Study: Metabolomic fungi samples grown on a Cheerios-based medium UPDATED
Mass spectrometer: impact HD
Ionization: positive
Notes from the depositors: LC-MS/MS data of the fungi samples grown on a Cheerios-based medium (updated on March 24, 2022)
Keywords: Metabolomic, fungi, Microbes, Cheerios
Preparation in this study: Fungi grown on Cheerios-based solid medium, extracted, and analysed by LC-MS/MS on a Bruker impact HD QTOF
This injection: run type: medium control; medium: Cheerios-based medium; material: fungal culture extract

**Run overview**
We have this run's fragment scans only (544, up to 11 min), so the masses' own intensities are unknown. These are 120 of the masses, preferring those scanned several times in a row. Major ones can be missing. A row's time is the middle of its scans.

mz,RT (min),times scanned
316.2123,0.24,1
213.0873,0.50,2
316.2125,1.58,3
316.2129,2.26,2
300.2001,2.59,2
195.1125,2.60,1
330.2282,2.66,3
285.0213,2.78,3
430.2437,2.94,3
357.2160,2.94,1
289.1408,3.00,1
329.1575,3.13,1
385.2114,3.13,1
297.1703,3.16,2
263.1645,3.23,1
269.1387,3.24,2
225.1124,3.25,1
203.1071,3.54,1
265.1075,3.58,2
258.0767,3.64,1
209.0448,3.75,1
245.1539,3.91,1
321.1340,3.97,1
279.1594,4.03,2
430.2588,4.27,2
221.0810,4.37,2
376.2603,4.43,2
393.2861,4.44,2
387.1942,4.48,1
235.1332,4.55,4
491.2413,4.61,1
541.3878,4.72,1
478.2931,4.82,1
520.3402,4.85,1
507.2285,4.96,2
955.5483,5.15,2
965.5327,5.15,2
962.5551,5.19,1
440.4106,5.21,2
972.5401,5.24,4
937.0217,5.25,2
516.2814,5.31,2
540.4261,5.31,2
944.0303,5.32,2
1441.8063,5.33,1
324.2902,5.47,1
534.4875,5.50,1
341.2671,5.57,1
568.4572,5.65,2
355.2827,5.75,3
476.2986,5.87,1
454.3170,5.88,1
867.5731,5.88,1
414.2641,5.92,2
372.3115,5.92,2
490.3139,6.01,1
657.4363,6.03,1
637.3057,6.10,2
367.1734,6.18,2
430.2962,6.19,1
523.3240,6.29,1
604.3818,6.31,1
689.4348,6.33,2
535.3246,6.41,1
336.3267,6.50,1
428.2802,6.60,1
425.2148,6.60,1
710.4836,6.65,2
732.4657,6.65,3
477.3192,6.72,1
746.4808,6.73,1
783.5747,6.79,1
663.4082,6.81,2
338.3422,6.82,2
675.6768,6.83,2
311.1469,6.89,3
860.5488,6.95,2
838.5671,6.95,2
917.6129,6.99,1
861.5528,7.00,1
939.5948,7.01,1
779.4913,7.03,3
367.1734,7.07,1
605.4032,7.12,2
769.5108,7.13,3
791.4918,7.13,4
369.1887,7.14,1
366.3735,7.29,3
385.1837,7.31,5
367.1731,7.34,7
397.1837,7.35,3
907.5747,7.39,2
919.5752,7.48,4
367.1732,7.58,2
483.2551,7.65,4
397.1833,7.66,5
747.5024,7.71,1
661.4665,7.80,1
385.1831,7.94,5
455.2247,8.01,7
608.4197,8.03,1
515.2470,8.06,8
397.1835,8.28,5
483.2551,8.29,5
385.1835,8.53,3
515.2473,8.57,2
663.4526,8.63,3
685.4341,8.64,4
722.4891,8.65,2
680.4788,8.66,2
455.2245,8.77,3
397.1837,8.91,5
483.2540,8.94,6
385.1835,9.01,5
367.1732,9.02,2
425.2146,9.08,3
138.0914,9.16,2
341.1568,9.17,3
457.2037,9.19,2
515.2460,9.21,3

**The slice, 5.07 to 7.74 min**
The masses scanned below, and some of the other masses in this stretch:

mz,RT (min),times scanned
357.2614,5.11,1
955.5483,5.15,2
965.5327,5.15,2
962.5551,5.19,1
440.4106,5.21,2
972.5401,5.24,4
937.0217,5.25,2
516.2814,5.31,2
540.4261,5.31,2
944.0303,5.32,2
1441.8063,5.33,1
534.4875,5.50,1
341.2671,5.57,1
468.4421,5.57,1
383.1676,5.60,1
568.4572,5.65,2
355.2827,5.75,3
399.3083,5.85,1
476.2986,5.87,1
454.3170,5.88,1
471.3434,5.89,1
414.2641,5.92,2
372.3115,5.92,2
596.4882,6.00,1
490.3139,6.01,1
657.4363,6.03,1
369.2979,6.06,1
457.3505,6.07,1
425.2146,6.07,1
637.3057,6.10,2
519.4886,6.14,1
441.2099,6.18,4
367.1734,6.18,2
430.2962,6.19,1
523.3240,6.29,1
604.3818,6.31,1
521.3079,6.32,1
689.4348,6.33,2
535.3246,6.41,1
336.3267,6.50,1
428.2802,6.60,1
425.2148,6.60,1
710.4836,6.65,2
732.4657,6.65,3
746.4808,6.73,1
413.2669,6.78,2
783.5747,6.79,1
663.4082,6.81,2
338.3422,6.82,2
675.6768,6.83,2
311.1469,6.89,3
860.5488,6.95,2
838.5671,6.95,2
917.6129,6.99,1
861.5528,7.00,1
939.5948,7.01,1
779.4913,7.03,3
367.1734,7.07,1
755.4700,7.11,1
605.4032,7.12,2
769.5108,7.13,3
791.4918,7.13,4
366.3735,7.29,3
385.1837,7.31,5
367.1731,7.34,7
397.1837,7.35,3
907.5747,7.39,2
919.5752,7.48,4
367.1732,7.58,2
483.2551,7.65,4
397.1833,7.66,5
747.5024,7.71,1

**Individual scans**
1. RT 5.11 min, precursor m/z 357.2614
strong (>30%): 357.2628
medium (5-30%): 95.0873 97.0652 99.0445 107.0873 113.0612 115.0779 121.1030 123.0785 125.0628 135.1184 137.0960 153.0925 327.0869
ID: No confident formula. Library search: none.

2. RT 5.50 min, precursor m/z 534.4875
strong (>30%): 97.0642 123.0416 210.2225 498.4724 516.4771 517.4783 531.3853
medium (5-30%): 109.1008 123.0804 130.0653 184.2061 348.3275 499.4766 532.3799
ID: Ion formula probably C34H64NO3+. (p = 0.83).
Peak assignments: m/z 516.4771 C34H62NO2+ loss of H2O; m/z 499.4766 C34H61NO+•; m/z 348.3275 C23H42NO+; m/z 210.2225 C14H28N+; m/z 184.2061 C12H26N+; m/z 130.0653 C9H8N+; m/z 109.1008 C8H13+; m/z 97.0642 C6H9O+

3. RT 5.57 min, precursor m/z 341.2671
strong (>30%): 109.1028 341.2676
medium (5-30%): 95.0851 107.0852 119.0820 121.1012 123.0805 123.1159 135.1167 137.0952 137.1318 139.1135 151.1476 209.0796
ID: Ion formula probably C20H37O4+. This scan alone may not settle the call. (p = 0.83).
Peak assignments: m/z 341.2676 C20H37O4+ precursor; m/z 151.1476 C11H19+; m/z 137.1318 C10H17+; m/z 137.0952 C9H13O+; m/z 135.1167 C10H15+; m/z 123.1159 C9H15+; m/z 121.1012 C9H13+; m/z 107.0852 C8H11+; m/z 95.0851 C7H11+

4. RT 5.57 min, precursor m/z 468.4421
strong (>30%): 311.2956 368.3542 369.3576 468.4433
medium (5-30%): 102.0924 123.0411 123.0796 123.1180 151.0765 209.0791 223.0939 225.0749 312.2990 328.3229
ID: Ion formula probably C29H58NO3+. (p = 0.89).
Peak assignments: m/z 468.4433 C29H58NO3+ precursor; m/z 368.3542 C23H46NO2+; m/z 328.3229 C20H42NO2+; m/z 311.2956 C20H39O2+; m/z 151.0765 C9H11O2+; m/z 123.1180 C9H15+; m/z 102.0924 C5H12NO+

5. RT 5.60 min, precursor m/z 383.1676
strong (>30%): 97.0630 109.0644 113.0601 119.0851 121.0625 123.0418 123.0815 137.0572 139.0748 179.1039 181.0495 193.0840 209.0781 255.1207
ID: Ion formula probably C17H28NaO8+. This scan alone may not settle the call. (p = 0.66).
Peak assignments: m/z 255.1207 C11H20NaO5+; m/z 193.0840 C9H14NaO3+; m/z 181.0495 C9H9O4+; m/z 179.1039 C9H16NaO2+; m/z 139.0748 C8H11O2+; m/z 121.0625 C6H10NaO+; m/z 119.0851 C9H11+; m/z 113.0601 C6H9O2+; m/z 109.0644 C7H9O+; m/z 97.0630 C4H10NaO+

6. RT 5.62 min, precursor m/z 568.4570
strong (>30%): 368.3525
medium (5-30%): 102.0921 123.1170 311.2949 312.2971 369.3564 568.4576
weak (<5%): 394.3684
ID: C33H62NO6+; most likely C33H61NO6 as [M+H]+. No structure assigned. (p = 0.85).
Structure candidates for C33H61NO6 [M+H]+, most likely first: CCCCCCCCCCCCCCCCCC(=O)OCCN1C(C)(C)CC(OC(=O)CCC(=O)O)CC1(C)C (in silico): 21%; other: 79%
Peak assignments: m/z 568.4576 C33H62NO6+ precursor; m/z 394.3684 C25H48NO2+; m/z 368.3525 C23H46NO2+; m/z 311.2949 C20H39O2+; m/z 123.1170 C9H15+; m/z 102.0921 C5H12NO+

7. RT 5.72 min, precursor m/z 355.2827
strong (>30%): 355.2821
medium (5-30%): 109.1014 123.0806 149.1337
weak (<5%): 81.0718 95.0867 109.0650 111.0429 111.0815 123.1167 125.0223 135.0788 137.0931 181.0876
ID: The ion is C21H39O4+. This scan alone may not settle the call. (p = 0.93).
Peak assignments: m/z 355.2821 C21H39O4+ precursor; m/z 181.0876 C10H13O3+; m/z 149.1337 C11H17+; m/z 125.0223 C6H5O3+; m/z 123.1167 C9H15+; m/z 111.0815 C7H11O+; m/z 109.1014 C8H13+; m/z 109.0650 C7H9O+; m/z 95.0867 C7H11+

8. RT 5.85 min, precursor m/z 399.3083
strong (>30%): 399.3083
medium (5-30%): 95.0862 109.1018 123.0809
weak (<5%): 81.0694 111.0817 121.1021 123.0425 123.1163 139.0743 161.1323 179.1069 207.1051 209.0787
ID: Fragments with one fitting formula: 161.1323 C12H17+, 121.1021 C9H13+, 111.0817 C7H11O+, 109.1018 C8H13+, 95.0862 C7H11+. No confident formula. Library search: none.

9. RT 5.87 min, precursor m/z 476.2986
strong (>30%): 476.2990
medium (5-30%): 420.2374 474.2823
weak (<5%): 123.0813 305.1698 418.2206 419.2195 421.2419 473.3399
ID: Ion formula probably C25H43NNaO6+. This scan alone may not settle the call.

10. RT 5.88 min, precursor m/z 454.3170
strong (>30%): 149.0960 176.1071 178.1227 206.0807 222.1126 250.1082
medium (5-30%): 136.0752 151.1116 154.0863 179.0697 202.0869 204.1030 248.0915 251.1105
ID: Ion formula probably C25H44NO6+. This ion alone may not settle the call. (p = 0.72).
Peak assignments: m/z 248.0915 C13H14NO4+; m/z 222.1126 C12H16NO3+; m/z 206.0807 C11H12NO3+; m/z 204.1030 C12H14NO2+; m/z 202.0869 C12H12NO2+; m/z 179.0697 C10H11O3+; m/z 178.1227 C11H16NO+; m/z 176.1071 C11H14NO+; m/z 154.0863 C8H12NO2+; m/z 151.1116 C10H15O+; m/z 149.0960 C10H13O+; m/z 136.0752 C8H10NO+

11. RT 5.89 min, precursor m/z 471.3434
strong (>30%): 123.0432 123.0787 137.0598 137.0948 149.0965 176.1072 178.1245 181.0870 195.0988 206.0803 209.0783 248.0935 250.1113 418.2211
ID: Ion formula probably C25H47N2O6+. This ion alone may not settle the call. (p = 0.76).
Peak assignments: m/z 248.0935 C13H14NO4+; m/z 206.0803 C11H12NO3+; m/z 195.0988 C6H15N2O5+; m/z 181.0870 C10H13O3+; m/z 176.1072 C11H14NO+; m/z 149.0965 C10H13O+

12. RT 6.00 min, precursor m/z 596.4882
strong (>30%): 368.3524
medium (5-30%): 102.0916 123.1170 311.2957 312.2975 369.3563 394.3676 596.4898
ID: Ion formula probably C35H66NO6+. This scan alone may not settle the call. (p = 0.90).
Peak assignments: m/z 596.4898 C35H66NO6+ precursor; m/z 394.3676 C25H48NO2+; m/z 368.3524 C23H46NO2+; m/z 311.2957 C20H39O2+; m/z 123.1170 C9H15+; m/z 102.0916 C5H12NO+

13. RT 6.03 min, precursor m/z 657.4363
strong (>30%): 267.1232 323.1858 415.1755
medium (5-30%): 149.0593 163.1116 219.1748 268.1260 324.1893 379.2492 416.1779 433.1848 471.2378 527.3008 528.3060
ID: Tentatively CC(C)(C)c1cc(CCC(=O)OCC(CO)(CO)COC(=O)CCc2cc(C(C)(C)C)c(O)c(C(C)(C)C)c2)cc(C(C)(C)C)c1O (C39H60O8, [M+H]+). (p = 0.64). Likely class: Benzene and substituted derivatives.
Structure candidates for C39H60O8 [M+H]+, most likely first: CC(C)(C)c1cc(CCC(=O)OCC(CO)(CO)COC(=O)CCc2cc(C(C)(C)C)c(O)c(C(C)(C)C)c2)cc(C(C)(C)C)c1O: 64%; CC(C)(C)c1cc(CCC(=O)OCC(C)(COC(=O)CCc2cc(C(C)(C)C)c(O)c(C(C)(C)C)c2)C(O)O)cc(C(C)(C)C)c1O: 7%; other: 29%
Peak assignments: m/z 527.3008 C31H43O7+; m/z 471.2378 C27H35O7+; m/z 433.1848 C23H29O8+; m/z 415.1755 C23H27O7+; m/z 379.2492 C22H35O5+; m/z 323.1858 C18H27O5+; m/z 267.1232 C14H19O5+; m/z 219.1748 C15H23O+; m/z 163.1116 C11H15O+; m/z 149.0593 C9H9O2+

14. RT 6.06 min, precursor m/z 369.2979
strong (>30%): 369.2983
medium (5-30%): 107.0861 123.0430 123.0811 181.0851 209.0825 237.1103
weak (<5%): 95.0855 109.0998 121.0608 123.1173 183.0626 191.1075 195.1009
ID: Fragments with one fitting formula: 123.1173 C9H15+, 107.0861 C8H11+, 95.0855 C7H11+. No confident formula. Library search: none.

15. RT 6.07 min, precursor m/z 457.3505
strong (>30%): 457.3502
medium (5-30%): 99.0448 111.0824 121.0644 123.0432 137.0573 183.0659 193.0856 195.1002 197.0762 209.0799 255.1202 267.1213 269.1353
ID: Fragments with one fitting formula: 99.0448 C5H7O2+. No confident formula. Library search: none.

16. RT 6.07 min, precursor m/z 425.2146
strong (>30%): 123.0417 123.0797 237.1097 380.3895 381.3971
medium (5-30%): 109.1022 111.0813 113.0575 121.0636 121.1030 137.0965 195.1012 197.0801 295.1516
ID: C20H34NaO8+; most likely C20H34O8 as [M+Na]+. No structure assigned. This scan alone may not settle the call. (p = 0.76).
Peak assignments: m/z 295.1516 C14H24NaO5+; m/z 237.1097 C11H18NaO4+; m/z 195.1012 C11H15O3+; m/z 137.0965 C9H13O+; m/z 121.0636 C6H10NaO+; m/z 113.0575 C4H10NaO2+; m/z 111.0813 C7H11O+; m/z 109.1022 C8H13+

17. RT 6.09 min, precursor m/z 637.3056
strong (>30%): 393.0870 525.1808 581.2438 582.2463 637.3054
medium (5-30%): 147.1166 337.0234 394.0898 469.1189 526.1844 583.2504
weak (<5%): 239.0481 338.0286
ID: Ion formula probably C33H51O8P2+. (p = 0.58).
Peak assignments: m/z 637.3054 C33H51O8P2+ precursor; m/z 581.2438 C29H43O8P2+ loss of C4H8; m/z 525.1808 C25H35O8P2+; m/z 469.1189 C21H27O8P2+; m/z 393.0870 C15H23O8P2+; m/z 337.0234 C11H15O8P2+; m/z 147.1166 C11H15+

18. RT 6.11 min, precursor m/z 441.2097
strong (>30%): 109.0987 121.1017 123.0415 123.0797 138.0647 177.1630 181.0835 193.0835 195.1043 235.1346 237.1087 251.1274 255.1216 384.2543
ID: C20H34NaO9+; most likely C20H34O9 as [M+Na]+. No structure assigned. This scan alone may not settle the call. (p = 0.71).
Peak assignments: m/z 237.1087 C11H18NaO4+; m/z 235.1346 C14H19O3+; m/z 193.0835 C9H14NaO3+; m/z 181.0835 C8H14NaO3+; m/z 121.1017 C9H13+

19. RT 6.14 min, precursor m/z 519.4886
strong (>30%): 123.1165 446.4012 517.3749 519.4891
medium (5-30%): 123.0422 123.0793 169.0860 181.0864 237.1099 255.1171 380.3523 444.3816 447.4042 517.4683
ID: C33H63N2O2+; most likely C33H62N2O2 as [M+H]+. No structure assigned. This scan alone may not settle the call. (p = 0.74).
Structure candidates for C33H62N2O2 [M+H]+, most likely first: CCCCCCCCCCCCCCCCCCCCC1CC(=O)N(C2CC(C)(C)NC(C)(C)C2)C1=O (in silico): 13%; other: 87%
Peak assignments: m/z 519.4891 C33H63N2O2+ precursor; m/z 446.4012 C29H52NO2+ loss of C4H11N; m/z 380.3523 C24H46NO2+; m/z 123.1165 C9H15+

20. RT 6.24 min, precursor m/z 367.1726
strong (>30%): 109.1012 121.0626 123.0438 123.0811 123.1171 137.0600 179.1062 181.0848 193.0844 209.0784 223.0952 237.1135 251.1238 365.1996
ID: Ion formula probably C19H27O7+. This scan alone may not settle the call. (p = 0.74).
Peak assignments: m/z 237.1135 C13H17O4+; m/z 179.1062 C11H15O2+; m/z 123.1171 C9H15+; m/z 109.1012 C8H13+

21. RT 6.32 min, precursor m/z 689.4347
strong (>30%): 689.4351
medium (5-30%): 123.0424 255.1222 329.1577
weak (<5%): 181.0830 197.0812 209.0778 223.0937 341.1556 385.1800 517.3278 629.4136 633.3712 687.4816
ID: Losses from the precursor: C4H8 to 633.3712, C2H4O2 to 629.4136. No confident formula. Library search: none.

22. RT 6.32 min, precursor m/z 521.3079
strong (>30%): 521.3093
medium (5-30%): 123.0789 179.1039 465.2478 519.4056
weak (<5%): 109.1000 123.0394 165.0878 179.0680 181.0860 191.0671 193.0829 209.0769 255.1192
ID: C27H46NaO8+; most likely C27H46O8 as [M+Na]+. No structure assigned. This scan alone may not settle the call. (p = 0.79).
Peak assignments: m/z 521.3093 C27H46NaO8+ precursor; m/z 465.2478 C23H38NaO8+ loss of C4H8; m/z 193.0829 C9H14NaO3+; m/z 191.0671 C9H12NaO3+; m/z 181.0860 C10H13O3+; m/z 179.1039 C9H16NaO2+; m/z 179.0680 C8H12NaO3+; m/z 165.0878 C8H14NaO2+

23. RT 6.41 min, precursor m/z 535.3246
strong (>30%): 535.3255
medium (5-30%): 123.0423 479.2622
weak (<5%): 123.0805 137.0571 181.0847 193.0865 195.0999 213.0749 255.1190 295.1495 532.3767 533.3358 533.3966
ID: Ion formula probably C28H48NaO8+. This ion alone may not settle the call. (p = 0.70).
Peak assignments: m/z 535.3255 C28H48NaO8+ precursor; m/z 479.2622 C24H40NaO8+ loss of C4H8; m/z 195.0999 C9H16NaO3+; m/z 193.0865 C11H13O3+; m/z 181.0847 C8H14NaO3+

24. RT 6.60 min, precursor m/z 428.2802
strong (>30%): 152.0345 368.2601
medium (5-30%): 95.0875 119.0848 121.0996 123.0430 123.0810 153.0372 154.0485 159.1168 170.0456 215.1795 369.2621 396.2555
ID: Losses from the precursor: C2H4O2 to 368.2601. Fragments with one fitting formula: 159.1168 C12H15+. No confident formula. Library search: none.

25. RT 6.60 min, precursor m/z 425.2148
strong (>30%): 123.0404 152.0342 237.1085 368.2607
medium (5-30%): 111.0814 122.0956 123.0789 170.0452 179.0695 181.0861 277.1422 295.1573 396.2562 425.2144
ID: C20H34NaO8+; most likely C20H34O8 as [M+Na]+. No structure assigned. This scan alone may not settle the call. (p = 0.79).
Peak assignments: m/z 425.2144 C20H34NaO8+ precursor; m/z 277.1422 C14H22NaO4+; m/z 237.1085 C11H18NaO4+; m/z 181.0861 C10H13O3+; m/z 111.0814 C7H11O+

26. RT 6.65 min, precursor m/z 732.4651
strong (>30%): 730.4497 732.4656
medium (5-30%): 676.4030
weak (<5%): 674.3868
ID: Candidate ion formulas, none certain: C39H67NNaO10+ 0.19. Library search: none.

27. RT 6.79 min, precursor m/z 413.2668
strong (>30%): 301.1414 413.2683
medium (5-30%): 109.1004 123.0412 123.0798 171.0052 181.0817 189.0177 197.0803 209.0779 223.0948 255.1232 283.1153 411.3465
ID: C24H38NaO4+; most likely C24H38O4 as [M+Na]+. No structure assigned. (p = 0.73). Likely class: Benzene and substituted derivatives.
Structure candidates for C24H38O4 [M+Na]+, most likely first: Diisooctyl phthalate, CC(C)CCCCCOC(=O)c1ccccc1C(=O)OCCCCCC(C)C: 15%; Dioctyl Phthalate, CCCCCCCCOC(=O)c1ccccc1C(=O)OCCCCCCCC: 9%; CCCCCCC(C)OC(=O)c1ccccc1C(=O)OC(C)CCCCCC: 4%; bis(2-ethylhexyl) benzene-1,3-dicarboxylate, CCCCC(CC)COC(=O)c1cccc(C(=O)OCC(CC)CCCC)c1: 3%; other: 69%
Peak assignments: m/z 413.2683 C24H38NaO4+ precursor; m/z 301.1414 C16H22NaO4+; m/z 223.0948 C10H16NaO4+; m/z 109.1004 C8H13+

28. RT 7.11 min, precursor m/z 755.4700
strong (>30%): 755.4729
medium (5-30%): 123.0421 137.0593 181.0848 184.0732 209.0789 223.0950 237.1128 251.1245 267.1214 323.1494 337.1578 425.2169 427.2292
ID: No confident formula. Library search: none.

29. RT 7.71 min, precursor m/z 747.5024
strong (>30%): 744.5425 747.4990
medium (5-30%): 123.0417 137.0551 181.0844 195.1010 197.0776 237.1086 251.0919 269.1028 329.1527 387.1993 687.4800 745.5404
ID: Losses from the precursor: C2H4O2 to 687.4800. No confident formula. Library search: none.

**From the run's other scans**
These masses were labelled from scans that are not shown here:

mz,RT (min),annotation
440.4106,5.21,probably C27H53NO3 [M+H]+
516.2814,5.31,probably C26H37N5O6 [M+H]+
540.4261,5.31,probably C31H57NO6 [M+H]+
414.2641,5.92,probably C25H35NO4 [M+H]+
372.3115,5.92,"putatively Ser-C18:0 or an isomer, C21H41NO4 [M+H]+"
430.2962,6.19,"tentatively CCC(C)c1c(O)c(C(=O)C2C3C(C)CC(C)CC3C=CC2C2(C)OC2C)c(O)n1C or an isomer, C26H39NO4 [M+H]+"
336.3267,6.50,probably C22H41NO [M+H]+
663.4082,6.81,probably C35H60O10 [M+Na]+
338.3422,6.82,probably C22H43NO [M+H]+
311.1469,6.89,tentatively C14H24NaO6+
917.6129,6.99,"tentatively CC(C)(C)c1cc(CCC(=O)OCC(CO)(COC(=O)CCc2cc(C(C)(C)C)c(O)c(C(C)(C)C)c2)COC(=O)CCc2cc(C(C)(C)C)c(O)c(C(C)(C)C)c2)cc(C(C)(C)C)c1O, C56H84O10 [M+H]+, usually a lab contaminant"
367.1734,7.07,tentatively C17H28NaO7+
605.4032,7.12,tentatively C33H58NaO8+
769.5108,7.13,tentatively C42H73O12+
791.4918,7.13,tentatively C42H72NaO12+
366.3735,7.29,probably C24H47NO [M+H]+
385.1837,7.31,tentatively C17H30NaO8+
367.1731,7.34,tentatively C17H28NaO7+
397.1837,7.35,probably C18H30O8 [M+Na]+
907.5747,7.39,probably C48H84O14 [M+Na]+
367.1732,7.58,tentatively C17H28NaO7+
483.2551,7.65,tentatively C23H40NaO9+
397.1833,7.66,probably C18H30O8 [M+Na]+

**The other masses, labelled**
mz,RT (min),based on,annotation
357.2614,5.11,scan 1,unassigned
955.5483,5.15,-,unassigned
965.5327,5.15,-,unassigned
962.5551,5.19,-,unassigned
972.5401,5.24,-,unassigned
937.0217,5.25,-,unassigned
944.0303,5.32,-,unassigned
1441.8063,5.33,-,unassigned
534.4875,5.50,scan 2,tentatively C34H64NO3+
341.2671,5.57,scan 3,tentatively C20H37O4+
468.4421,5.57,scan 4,tentatively C29H58NO3+
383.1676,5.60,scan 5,tentatively C17H28NaO8+
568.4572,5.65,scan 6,probably C33H61NO6 [M+H]+
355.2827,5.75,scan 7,probably C21H39O4+
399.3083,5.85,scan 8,unassigned
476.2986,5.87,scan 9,tentatively C25H43NNaO6+
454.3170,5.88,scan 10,tentatively C25H44NO6+
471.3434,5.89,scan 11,tentatively C25H47N2O6+
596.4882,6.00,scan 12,tentatively C35H66NO6+
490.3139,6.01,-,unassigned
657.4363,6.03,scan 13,"tentatively CC(C)(C)c1cc(CCC(=O)OCC(CO)(CO)COC(=O)CCc2cc(C(C)(C)C)c(O)c(C(C)(C)C)c2)cc(C(C)(C)C)c1O, C39H60O8 [M+H]+, usually a lab contaminant"
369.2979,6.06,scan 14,unassigned
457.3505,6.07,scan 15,unassigned
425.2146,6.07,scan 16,probably C20H34O8 [M+Na]+
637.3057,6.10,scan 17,tentatively C33H51O8P2+
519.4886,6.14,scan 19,probably C33H62N2O2 [M+H]+
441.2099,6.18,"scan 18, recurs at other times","probably C20H34O9 [M+Na]+ (perhaps background, or a peak's tail)"
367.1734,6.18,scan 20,tentatively C19H27O7+
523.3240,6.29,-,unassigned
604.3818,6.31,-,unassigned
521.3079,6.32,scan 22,probably C27H46O8 [M+Na]+
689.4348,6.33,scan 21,unassigned
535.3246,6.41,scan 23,tentatively C28H48NaO8+
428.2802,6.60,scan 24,unassigned
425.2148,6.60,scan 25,probably C20H34O8 [M+Na]+
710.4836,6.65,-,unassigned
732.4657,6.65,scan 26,unassigned
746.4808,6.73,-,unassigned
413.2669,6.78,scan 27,probably C24H38O4 [M+Na]+
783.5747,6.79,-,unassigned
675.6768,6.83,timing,probably [2M+H]+ of the molecule that gives 338.3422 (C22H43NO)
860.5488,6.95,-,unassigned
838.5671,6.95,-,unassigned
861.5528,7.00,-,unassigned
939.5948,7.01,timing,"probably [M+Na]+ of the molecule that gives 917.6129 (C56H84O10), usually a lab contaminant"
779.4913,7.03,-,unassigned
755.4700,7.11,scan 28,unassigned
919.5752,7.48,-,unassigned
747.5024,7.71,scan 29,unassigned

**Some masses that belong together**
- At 6.82 min, 2 masses probably come from one molecule, C22H43NO: 338.3422 [M+H]+ and 675.6768 [2M+H]+.
- At 6.99 min, 2 masses probably come from one molecule, tentatively CC(C)(C)c1cc(CCC(=O)OCC(CO)(COC(=O)CCc2cc(C(C)(C)C)c(O)c(C(C)(C)C)c2)COC(=O)CCc2cc(C(C)(C)C)c(O)c(C(C)(C)C)c2)cc(C(C)(C)C)c1O (C56H84O10), usually a lab contaminant: 917.6129 [M+H]+ and 939.5948 [M+Na]+.